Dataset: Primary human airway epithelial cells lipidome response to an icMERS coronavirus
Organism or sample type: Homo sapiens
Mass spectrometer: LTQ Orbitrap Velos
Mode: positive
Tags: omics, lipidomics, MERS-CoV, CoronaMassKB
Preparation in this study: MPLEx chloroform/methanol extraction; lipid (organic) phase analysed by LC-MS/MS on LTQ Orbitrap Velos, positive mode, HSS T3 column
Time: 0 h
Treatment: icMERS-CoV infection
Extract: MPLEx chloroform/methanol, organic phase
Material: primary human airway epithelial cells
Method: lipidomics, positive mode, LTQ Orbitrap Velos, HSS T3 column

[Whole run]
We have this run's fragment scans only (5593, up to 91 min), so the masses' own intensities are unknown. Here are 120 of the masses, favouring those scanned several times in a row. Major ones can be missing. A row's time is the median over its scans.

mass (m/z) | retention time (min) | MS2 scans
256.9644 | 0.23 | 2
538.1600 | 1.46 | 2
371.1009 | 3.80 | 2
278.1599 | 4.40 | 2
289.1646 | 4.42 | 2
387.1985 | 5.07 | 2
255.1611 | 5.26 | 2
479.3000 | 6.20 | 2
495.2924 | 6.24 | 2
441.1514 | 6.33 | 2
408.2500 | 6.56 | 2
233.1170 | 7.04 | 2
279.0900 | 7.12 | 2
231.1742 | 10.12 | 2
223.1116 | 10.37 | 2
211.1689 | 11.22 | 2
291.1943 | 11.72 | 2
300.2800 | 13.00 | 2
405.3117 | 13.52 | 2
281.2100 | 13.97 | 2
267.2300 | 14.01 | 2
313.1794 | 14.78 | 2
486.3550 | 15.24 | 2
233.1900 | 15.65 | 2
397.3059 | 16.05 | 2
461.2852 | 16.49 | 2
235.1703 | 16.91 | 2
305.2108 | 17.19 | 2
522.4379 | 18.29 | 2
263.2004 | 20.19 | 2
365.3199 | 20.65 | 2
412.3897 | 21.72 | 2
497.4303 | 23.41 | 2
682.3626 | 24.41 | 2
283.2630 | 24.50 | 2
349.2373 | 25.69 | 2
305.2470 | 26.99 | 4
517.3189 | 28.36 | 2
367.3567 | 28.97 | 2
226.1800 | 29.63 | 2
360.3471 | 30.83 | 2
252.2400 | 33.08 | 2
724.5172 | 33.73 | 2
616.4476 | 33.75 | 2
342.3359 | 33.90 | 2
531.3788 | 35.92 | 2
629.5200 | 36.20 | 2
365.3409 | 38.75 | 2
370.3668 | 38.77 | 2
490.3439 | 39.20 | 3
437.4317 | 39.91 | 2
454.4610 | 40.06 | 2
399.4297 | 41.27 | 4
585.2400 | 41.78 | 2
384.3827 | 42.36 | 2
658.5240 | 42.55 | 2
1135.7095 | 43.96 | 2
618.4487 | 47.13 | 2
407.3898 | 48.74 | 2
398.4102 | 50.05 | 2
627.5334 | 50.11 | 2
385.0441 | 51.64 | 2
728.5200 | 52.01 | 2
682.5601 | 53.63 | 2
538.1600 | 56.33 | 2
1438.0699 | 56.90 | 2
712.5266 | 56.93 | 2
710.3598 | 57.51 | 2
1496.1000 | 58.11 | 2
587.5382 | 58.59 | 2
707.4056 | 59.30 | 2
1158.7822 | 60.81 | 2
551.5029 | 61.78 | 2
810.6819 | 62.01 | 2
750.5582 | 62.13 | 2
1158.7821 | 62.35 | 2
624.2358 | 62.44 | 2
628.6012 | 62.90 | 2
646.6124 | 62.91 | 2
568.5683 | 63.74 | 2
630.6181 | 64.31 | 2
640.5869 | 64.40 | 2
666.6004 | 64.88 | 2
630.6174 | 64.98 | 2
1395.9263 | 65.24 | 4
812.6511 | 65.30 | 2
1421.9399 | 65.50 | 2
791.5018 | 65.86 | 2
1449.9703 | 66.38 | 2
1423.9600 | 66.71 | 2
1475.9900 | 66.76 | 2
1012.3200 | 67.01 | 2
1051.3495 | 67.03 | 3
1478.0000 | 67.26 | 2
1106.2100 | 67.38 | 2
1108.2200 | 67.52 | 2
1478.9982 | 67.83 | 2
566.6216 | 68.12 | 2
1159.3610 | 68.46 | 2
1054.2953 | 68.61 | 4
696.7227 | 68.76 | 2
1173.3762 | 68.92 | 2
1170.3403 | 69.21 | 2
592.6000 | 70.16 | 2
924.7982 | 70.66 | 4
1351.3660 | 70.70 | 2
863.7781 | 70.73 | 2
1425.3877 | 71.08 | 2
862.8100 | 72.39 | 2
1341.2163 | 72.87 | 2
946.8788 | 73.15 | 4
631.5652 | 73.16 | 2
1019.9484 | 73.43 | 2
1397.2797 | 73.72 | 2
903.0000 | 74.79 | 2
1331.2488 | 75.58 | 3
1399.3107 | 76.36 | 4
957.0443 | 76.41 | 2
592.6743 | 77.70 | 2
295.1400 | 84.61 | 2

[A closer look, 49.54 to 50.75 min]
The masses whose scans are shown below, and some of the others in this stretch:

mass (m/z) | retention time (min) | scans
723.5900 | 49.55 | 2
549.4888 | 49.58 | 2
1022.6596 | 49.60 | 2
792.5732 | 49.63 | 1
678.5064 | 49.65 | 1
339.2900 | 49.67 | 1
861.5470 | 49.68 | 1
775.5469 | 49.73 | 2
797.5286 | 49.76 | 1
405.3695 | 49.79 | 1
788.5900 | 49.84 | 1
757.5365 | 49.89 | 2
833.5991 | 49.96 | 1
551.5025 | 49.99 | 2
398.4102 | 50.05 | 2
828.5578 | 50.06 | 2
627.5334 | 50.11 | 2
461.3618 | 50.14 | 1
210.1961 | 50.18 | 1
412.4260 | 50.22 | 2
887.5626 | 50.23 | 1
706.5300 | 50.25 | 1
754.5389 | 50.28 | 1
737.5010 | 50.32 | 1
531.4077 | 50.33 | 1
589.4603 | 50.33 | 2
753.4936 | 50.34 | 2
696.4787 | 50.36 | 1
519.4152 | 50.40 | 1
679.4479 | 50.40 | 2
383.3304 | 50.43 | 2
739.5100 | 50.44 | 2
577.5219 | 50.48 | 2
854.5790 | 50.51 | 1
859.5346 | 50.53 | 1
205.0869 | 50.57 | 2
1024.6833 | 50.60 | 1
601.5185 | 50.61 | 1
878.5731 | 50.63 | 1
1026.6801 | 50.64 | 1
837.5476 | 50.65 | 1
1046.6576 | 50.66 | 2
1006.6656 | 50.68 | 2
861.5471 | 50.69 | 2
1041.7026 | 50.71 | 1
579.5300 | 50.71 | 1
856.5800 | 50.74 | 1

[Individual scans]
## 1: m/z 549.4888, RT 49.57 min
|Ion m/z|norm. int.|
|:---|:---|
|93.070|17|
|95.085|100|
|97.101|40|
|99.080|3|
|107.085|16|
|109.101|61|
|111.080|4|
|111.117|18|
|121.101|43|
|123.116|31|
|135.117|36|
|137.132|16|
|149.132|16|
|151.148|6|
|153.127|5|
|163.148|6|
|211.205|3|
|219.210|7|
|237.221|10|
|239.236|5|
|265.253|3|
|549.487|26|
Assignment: Assigned product ions: 121.101 C9H13+, 109.101 C8H13+, 95.085 C7H11+. Ion C35H65O4+, likely [M+H-H2O]+ of C35H66O5; structure open.

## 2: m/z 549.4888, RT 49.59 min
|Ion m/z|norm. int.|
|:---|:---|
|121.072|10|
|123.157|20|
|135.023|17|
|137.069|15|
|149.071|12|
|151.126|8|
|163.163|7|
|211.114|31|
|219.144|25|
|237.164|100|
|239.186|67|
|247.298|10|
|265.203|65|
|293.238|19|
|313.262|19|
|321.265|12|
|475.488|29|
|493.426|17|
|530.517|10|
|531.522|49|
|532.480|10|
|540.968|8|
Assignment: Ion formula C35H65O4+; adduct and structure open. This scan alone may not settle the call.

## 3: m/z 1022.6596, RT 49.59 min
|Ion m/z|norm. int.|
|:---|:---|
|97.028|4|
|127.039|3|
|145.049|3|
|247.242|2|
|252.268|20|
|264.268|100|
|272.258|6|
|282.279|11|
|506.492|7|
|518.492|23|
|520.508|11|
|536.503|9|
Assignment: Assigned product ions: 518.492 C34H64NO2+, 264.268 C18H34N+. Ion C52H96NO18+, likely [M+H]+ of C52H95NO18; structure open.

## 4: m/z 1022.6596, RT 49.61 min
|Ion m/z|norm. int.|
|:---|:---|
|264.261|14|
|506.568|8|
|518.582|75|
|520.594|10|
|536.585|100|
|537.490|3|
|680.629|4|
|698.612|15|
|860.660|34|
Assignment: Ion formula probably C52H96NO18+. This scan alone may not settle the call.

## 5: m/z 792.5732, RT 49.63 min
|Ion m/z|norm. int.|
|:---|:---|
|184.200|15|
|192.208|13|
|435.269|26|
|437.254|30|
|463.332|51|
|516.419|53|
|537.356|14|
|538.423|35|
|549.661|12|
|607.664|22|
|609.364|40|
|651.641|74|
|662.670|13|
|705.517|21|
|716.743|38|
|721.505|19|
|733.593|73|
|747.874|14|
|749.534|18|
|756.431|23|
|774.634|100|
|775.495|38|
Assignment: Peaks explained: 749.534 C40H78O10P+, 538.423 C28H61NO6P+, 537.356 C27H54O8P+, 516.419 C29H59NO4P+. Ion formula probably C42H83NO10P+. Some main peaks are unassigned, so the spectrum may be mixed.

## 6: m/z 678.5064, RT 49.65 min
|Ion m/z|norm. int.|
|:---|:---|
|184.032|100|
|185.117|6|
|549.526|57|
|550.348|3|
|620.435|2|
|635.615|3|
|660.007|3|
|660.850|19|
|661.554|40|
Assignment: Ion formula probably C36H73NO8P+.

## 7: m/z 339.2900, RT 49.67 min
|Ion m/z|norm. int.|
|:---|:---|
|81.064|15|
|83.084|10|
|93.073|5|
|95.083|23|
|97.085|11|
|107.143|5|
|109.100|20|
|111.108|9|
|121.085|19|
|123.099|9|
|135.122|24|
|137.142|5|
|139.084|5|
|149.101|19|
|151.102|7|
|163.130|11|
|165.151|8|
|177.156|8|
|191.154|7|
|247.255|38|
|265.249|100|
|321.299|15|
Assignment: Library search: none. No formula scored well. By mass alone: 121.085 C5H13O3+, 109.100 C8H13+.

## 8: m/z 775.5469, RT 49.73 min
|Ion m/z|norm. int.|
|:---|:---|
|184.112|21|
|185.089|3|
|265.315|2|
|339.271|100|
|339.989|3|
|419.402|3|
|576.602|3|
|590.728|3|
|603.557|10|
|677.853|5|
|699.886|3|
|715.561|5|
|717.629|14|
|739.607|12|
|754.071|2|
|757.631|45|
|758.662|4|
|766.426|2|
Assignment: Ion formula probably C42H80O10P+. This scan alone may not settle the call.

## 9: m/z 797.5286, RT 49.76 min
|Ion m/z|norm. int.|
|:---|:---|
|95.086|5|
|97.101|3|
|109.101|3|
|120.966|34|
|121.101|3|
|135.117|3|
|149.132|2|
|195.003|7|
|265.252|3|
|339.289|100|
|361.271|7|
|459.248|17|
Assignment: Ion formula probably C42H79NaO10P+.

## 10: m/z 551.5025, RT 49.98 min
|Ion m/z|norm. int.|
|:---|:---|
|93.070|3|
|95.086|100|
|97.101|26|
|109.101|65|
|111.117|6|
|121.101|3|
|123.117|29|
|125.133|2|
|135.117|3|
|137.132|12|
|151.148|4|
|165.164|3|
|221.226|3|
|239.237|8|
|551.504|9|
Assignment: Fragments: 123.117 C9H15+, 109.101 C8H13+, 97.101 C7H13+, 95.086 C7H11+. Ion formula C35H67O4+; adduct and structure open.

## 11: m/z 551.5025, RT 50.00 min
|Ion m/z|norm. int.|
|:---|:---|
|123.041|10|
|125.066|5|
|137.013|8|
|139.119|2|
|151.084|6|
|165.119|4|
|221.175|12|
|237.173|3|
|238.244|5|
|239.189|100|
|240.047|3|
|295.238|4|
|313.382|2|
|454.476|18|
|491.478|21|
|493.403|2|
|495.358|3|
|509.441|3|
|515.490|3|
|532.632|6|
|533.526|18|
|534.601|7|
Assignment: Ion formula C35H67O4+; adduct and structure open. This scan alone may not settle the call.

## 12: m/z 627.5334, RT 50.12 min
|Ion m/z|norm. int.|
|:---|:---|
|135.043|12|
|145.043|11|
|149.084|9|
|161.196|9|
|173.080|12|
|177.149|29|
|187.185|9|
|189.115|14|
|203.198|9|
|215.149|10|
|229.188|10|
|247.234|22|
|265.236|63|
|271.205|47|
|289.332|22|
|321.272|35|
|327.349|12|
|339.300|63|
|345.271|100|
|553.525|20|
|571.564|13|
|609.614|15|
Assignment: Fragment formulas: 271.205 C19H27O+, 173.080 C8H13O4+. Ion formula probably C41H71O4+. Some main peaks are unassigned, so the spectrum may be mixed.

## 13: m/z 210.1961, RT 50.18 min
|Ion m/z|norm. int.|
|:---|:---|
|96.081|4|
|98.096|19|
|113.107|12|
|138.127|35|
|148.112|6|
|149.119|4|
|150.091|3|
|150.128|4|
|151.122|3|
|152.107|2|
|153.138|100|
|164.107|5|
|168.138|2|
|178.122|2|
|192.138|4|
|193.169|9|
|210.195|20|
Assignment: Fragments: 153.138 C9H17N2+, 138.127 C9H16N+, 113.107 C6H13N2+, 98.096 C6H12N+. Ion C12H24N3+, likely [M+H]+ of C12H23N3; structure open.

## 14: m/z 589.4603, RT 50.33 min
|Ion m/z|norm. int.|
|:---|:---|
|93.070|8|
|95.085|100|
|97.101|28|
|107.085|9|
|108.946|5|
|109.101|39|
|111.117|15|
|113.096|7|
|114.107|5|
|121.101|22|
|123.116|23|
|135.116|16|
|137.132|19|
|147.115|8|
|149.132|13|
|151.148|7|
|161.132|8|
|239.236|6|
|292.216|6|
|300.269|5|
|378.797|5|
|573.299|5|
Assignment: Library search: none. Formula candidates: C40H61O3+ 0.62. Assuming C40H61O3+: peaks explained: 123.116 C9H15+, 109.101 C8H13+, 97.101 C7H13+, 95.085 C7H11+.

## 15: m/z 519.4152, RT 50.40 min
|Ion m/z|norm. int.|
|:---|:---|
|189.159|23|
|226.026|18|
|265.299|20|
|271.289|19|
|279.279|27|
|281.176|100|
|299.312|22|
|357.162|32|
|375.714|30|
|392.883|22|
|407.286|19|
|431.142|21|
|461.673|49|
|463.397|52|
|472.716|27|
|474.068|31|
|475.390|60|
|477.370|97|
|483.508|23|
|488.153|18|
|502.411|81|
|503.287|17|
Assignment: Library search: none. Formula candidates: C31H55N2O4+ 0.18. Neutral losses: C3H6 to 477.370.

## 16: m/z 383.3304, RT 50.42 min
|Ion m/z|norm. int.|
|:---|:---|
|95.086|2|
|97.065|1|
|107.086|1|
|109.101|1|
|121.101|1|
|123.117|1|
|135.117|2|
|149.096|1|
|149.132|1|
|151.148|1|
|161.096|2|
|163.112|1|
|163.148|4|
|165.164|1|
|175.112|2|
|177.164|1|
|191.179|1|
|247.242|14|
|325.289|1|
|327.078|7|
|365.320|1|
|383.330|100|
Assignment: Assigned product ions: 247.242 C18H31+, 163.148 C12H19+, 161.096 C11H13O+. [M+H]+ of C27H42O; best candidate, uncertain: CC(C)CCCC(C)C1CCC2C3=CC=C4CC(=O)CCC4(C)C3CCC21C. Likely class: Steroids and steroid derivatives.
Possible structures for C27H42O [M+H]+ (probability): CC(C)CCCC(C)C1CCC2C3=CC=C4CC(=O)CCC4(C)C3CCC21C: 62%; 3,5-cholestadien-7-one, CC(C)CCCC(C)C1CCC2C3C(=O)C=C4C=CCCC4(C)C3CCC12C: 10%; none of these: 28%

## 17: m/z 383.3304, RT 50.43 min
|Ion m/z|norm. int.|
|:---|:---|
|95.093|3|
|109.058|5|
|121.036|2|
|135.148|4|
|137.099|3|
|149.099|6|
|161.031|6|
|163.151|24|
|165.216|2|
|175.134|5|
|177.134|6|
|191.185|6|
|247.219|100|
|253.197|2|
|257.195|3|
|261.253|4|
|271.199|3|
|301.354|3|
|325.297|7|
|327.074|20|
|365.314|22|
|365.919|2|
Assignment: Ion formula C27H43O+; adduct and structure open. This scan alone may not settle the call.

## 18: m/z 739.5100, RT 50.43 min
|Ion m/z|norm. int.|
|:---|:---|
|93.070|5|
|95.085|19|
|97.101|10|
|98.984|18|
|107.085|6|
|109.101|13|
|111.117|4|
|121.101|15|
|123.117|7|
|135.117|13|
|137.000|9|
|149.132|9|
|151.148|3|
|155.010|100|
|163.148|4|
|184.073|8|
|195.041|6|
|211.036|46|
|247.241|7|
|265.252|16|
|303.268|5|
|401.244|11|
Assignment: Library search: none. Formula candidates: C38H76O11P+ 0.33; C43H72NaO8+ 0.09. By mass alone: 135.117 C10H15+, 121.101 C9H13+, 109.101 C8H13+, 97.101 C7H13+, 95.085 C7H11+.

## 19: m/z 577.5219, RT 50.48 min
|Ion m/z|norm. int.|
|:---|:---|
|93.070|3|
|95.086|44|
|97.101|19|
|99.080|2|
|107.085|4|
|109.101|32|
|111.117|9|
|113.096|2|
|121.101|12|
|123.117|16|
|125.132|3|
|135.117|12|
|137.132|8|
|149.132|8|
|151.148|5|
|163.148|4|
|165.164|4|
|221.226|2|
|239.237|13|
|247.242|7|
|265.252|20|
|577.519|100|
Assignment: Assigned ions: 265.252 C18H33O+, 109.101 C8H13+, 97.101 C7H13+, 95.086 C7H11+. Ion C37H69O4+, likely [M+H-H2O]+ of C37H70O5; structure open.

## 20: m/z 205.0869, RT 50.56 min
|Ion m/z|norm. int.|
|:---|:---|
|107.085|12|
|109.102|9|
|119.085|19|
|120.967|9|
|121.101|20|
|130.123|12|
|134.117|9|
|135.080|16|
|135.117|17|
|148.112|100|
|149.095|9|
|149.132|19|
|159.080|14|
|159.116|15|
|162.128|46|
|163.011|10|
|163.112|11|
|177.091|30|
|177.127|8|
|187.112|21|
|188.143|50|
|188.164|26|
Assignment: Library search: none. No formula scored well. By mass alone: 130.123 C7H16NO+, 119.085 C9H11+, 107.085 C8H11+.

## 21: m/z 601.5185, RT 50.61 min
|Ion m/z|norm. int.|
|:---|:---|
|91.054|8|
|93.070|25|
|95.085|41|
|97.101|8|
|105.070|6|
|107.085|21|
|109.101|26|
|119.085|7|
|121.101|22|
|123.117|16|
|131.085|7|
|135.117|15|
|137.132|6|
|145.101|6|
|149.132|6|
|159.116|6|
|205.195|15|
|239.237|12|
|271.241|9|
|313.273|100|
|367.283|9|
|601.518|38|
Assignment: Assigned ions: 313.273 C19H37O3+, 109.101 C8H13+, 95.085 C7H11+. Ion formula probably C39H69O4+.

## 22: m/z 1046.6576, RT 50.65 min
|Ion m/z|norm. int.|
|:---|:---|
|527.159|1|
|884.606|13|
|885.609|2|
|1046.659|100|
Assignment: Ion C52H97NNaO18+, likely [M+Na]+ of C52H97NO18; structure open.
Possible structures for C52H97NO18 [M+Na]+ (probability): CCCCCCCCCCCCCC=CC(O)C(COC1OC(CO)C(OC2OC(CO)C(OC3OC(CO)C(O)C(O)C3O)C(O)C2O)C(O)C1O)NC(=O)CCCCCCCCCCCCCCC: 11%; iGb3Cer d18:1/16:0, CCCCCCCCCCCCCC=CC(O)C(COC1OC(CO)C(OC2OC(CO)C(O)C(OC3OC(CO)C(O)C(O)C3O)C2O)C(O)C1O)NC(=O)CCCCCCCCCCCCCCC: 7%; none of these: 82%

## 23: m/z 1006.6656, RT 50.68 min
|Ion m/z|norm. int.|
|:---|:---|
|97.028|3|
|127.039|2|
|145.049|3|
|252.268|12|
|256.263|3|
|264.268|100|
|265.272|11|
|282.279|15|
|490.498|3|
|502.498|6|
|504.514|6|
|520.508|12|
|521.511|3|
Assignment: Assigned ions: 504.514 C34H66NO+, 502.498 C34H64NO+, 282.279 C18H36NO+, 264.268 C18H34N+, 252.268 C17H34N+. Ion C52H96NO17+, likely [M+H-H2O]+ of C52H97NO18; structure open.
Possible structures for C52H97NO18 [M+H-H2O]+ (probability): CCCCCCCCCCCCCC=CC(O)C(COC1OC(CO)C(OC2OC(CO)C(OC3OC(CO)C(O)C(O)C3O)C(O)C2O)C(O)C1O)NC(=O)CCCCCCCCCCCCCCC: 24%; iGb3Cer d18:1/16:0, CCCCCCCCCCCCCC=CC(O)C(COC1OC(CO)C(OC2OC(CO)C(O)C(OC3OC(CO)C(O)C(O)C3O)C2O)C(O)C1O)NC(=O)CCCCCCCCCCCCCCC: 6%; CCCCCCCCCCCCCC=CC(O)C(COC1OC(COC2OC(COC3OC(CO)C(O)C(O)C3O)C(O)C(O)C2O)C(O)C(O)C1O)NC(=O)CCCCCCCCCCCCCCC: 4%; none of these: 66%

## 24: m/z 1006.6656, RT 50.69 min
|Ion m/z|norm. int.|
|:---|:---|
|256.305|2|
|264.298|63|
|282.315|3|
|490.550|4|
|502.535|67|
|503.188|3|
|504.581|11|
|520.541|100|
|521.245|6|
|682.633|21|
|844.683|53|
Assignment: Ion formula C52H96NO17+; adduct and structure open. This scan alone may not settle the call. Some main peaks are unassigned, so the spectrum may be mixed.

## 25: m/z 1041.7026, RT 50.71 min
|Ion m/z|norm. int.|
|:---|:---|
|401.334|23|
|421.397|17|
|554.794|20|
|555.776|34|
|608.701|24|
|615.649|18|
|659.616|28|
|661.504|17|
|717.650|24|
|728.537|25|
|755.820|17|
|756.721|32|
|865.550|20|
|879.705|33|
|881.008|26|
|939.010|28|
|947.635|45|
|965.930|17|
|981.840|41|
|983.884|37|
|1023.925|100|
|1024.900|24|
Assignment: Appears at about the same time as scan 22, and the two masses fit one molecule, C52H97NO18, as [M+Na]+ there and [M+NH4]+ here. That would make the ion C52H101N2O18+.

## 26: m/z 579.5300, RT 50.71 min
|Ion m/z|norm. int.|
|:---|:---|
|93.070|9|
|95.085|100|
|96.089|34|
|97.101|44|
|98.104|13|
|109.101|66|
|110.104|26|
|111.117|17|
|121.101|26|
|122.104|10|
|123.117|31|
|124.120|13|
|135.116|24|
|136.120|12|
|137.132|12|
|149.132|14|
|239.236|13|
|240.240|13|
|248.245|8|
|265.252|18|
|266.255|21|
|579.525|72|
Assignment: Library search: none. No formula scored well. By mass alone: 123.117 C9H15+, 121.101 C9H13+, 109.101 C8H13+, 97.101 C7H13+, 95.085 C7H11+.

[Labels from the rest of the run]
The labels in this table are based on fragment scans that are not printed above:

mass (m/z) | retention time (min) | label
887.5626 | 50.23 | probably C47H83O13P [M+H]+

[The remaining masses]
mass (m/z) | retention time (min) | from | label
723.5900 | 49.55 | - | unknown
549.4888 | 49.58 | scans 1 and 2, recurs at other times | probably C35H66O5 [M+H-H2O]+ (perhaps background, or a peak's tail)
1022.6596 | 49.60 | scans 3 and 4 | probably C52H95NO18 [M+H]+
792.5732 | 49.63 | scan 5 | tentatively C42H83NO10P+ (the spectrum may be mixed)
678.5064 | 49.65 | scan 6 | tentatively C36H73NO8P+
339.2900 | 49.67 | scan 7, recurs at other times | unknown (perhaps background, or a peak's tail)
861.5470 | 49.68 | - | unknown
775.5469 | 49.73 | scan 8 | tentatively C42H80O10P+
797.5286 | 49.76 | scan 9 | tentatively C42H79NaO10P+
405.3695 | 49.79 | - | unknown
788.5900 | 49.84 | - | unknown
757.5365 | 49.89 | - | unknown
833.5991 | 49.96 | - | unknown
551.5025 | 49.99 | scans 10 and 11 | C35H67O4+
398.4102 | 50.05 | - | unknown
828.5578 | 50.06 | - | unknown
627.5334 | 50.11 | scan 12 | tentatively C41H71O4+ (the spectrum may be mixed)
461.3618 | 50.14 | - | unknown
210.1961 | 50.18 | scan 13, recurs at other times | probably C12H23N3 [M+H]+ (perhaps background, or a peak's tail)
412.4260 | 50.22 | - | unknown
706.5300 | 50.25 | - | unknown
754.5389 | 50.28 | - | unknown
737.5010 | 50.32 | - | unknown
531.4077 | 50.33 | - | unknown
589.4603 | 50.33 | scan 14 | unknown
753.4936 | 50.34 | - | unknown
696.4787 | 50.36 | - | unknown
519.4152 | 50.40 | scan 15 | unknown
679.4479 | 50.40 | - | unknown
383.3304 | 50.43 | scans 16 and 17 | tentatively CC(C)CCCC(C)C1CCC2C3=CC=C4CC(=O)CCC4(C)C3CCC21C, C27H42O [M+H]+
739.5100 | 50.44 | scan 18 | unknown
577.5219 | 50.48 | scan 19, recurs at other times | probably C37H70O5 [M+H-H2O]+ (perhaps background, or a peak's tail)
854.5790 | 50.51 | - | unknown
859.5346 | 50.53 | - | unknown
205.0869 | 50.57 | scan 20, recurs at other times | unknown (perhaps background, or a peak's tail)
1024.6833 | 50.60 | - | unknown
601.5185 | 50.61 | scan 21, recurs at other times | tentatively C39H69O4+ (perhaps background, or a peak's tail)
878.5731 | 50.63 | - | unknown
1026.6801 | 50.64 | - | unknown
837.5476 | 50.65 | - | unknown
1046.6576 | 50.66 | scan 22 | probably C52H97NO18 [M+Na]+
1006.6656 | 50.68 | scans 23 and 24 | probably C52H97NO18 [M+H-H2O]+
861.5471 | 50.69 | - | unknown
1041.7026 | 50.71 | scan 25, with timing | probably [M+NH4]+ of the molecule that gives 1046.6576 (C52H97NO18)
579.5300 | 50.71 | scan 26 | unknown
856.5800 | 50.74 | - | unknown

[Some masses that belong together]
- At 50.66 min, 2 masses probably come from one molecule, C52H97NO18: 1046.6576 [M+Na]+ and 1041.7026 [M+NH4]+.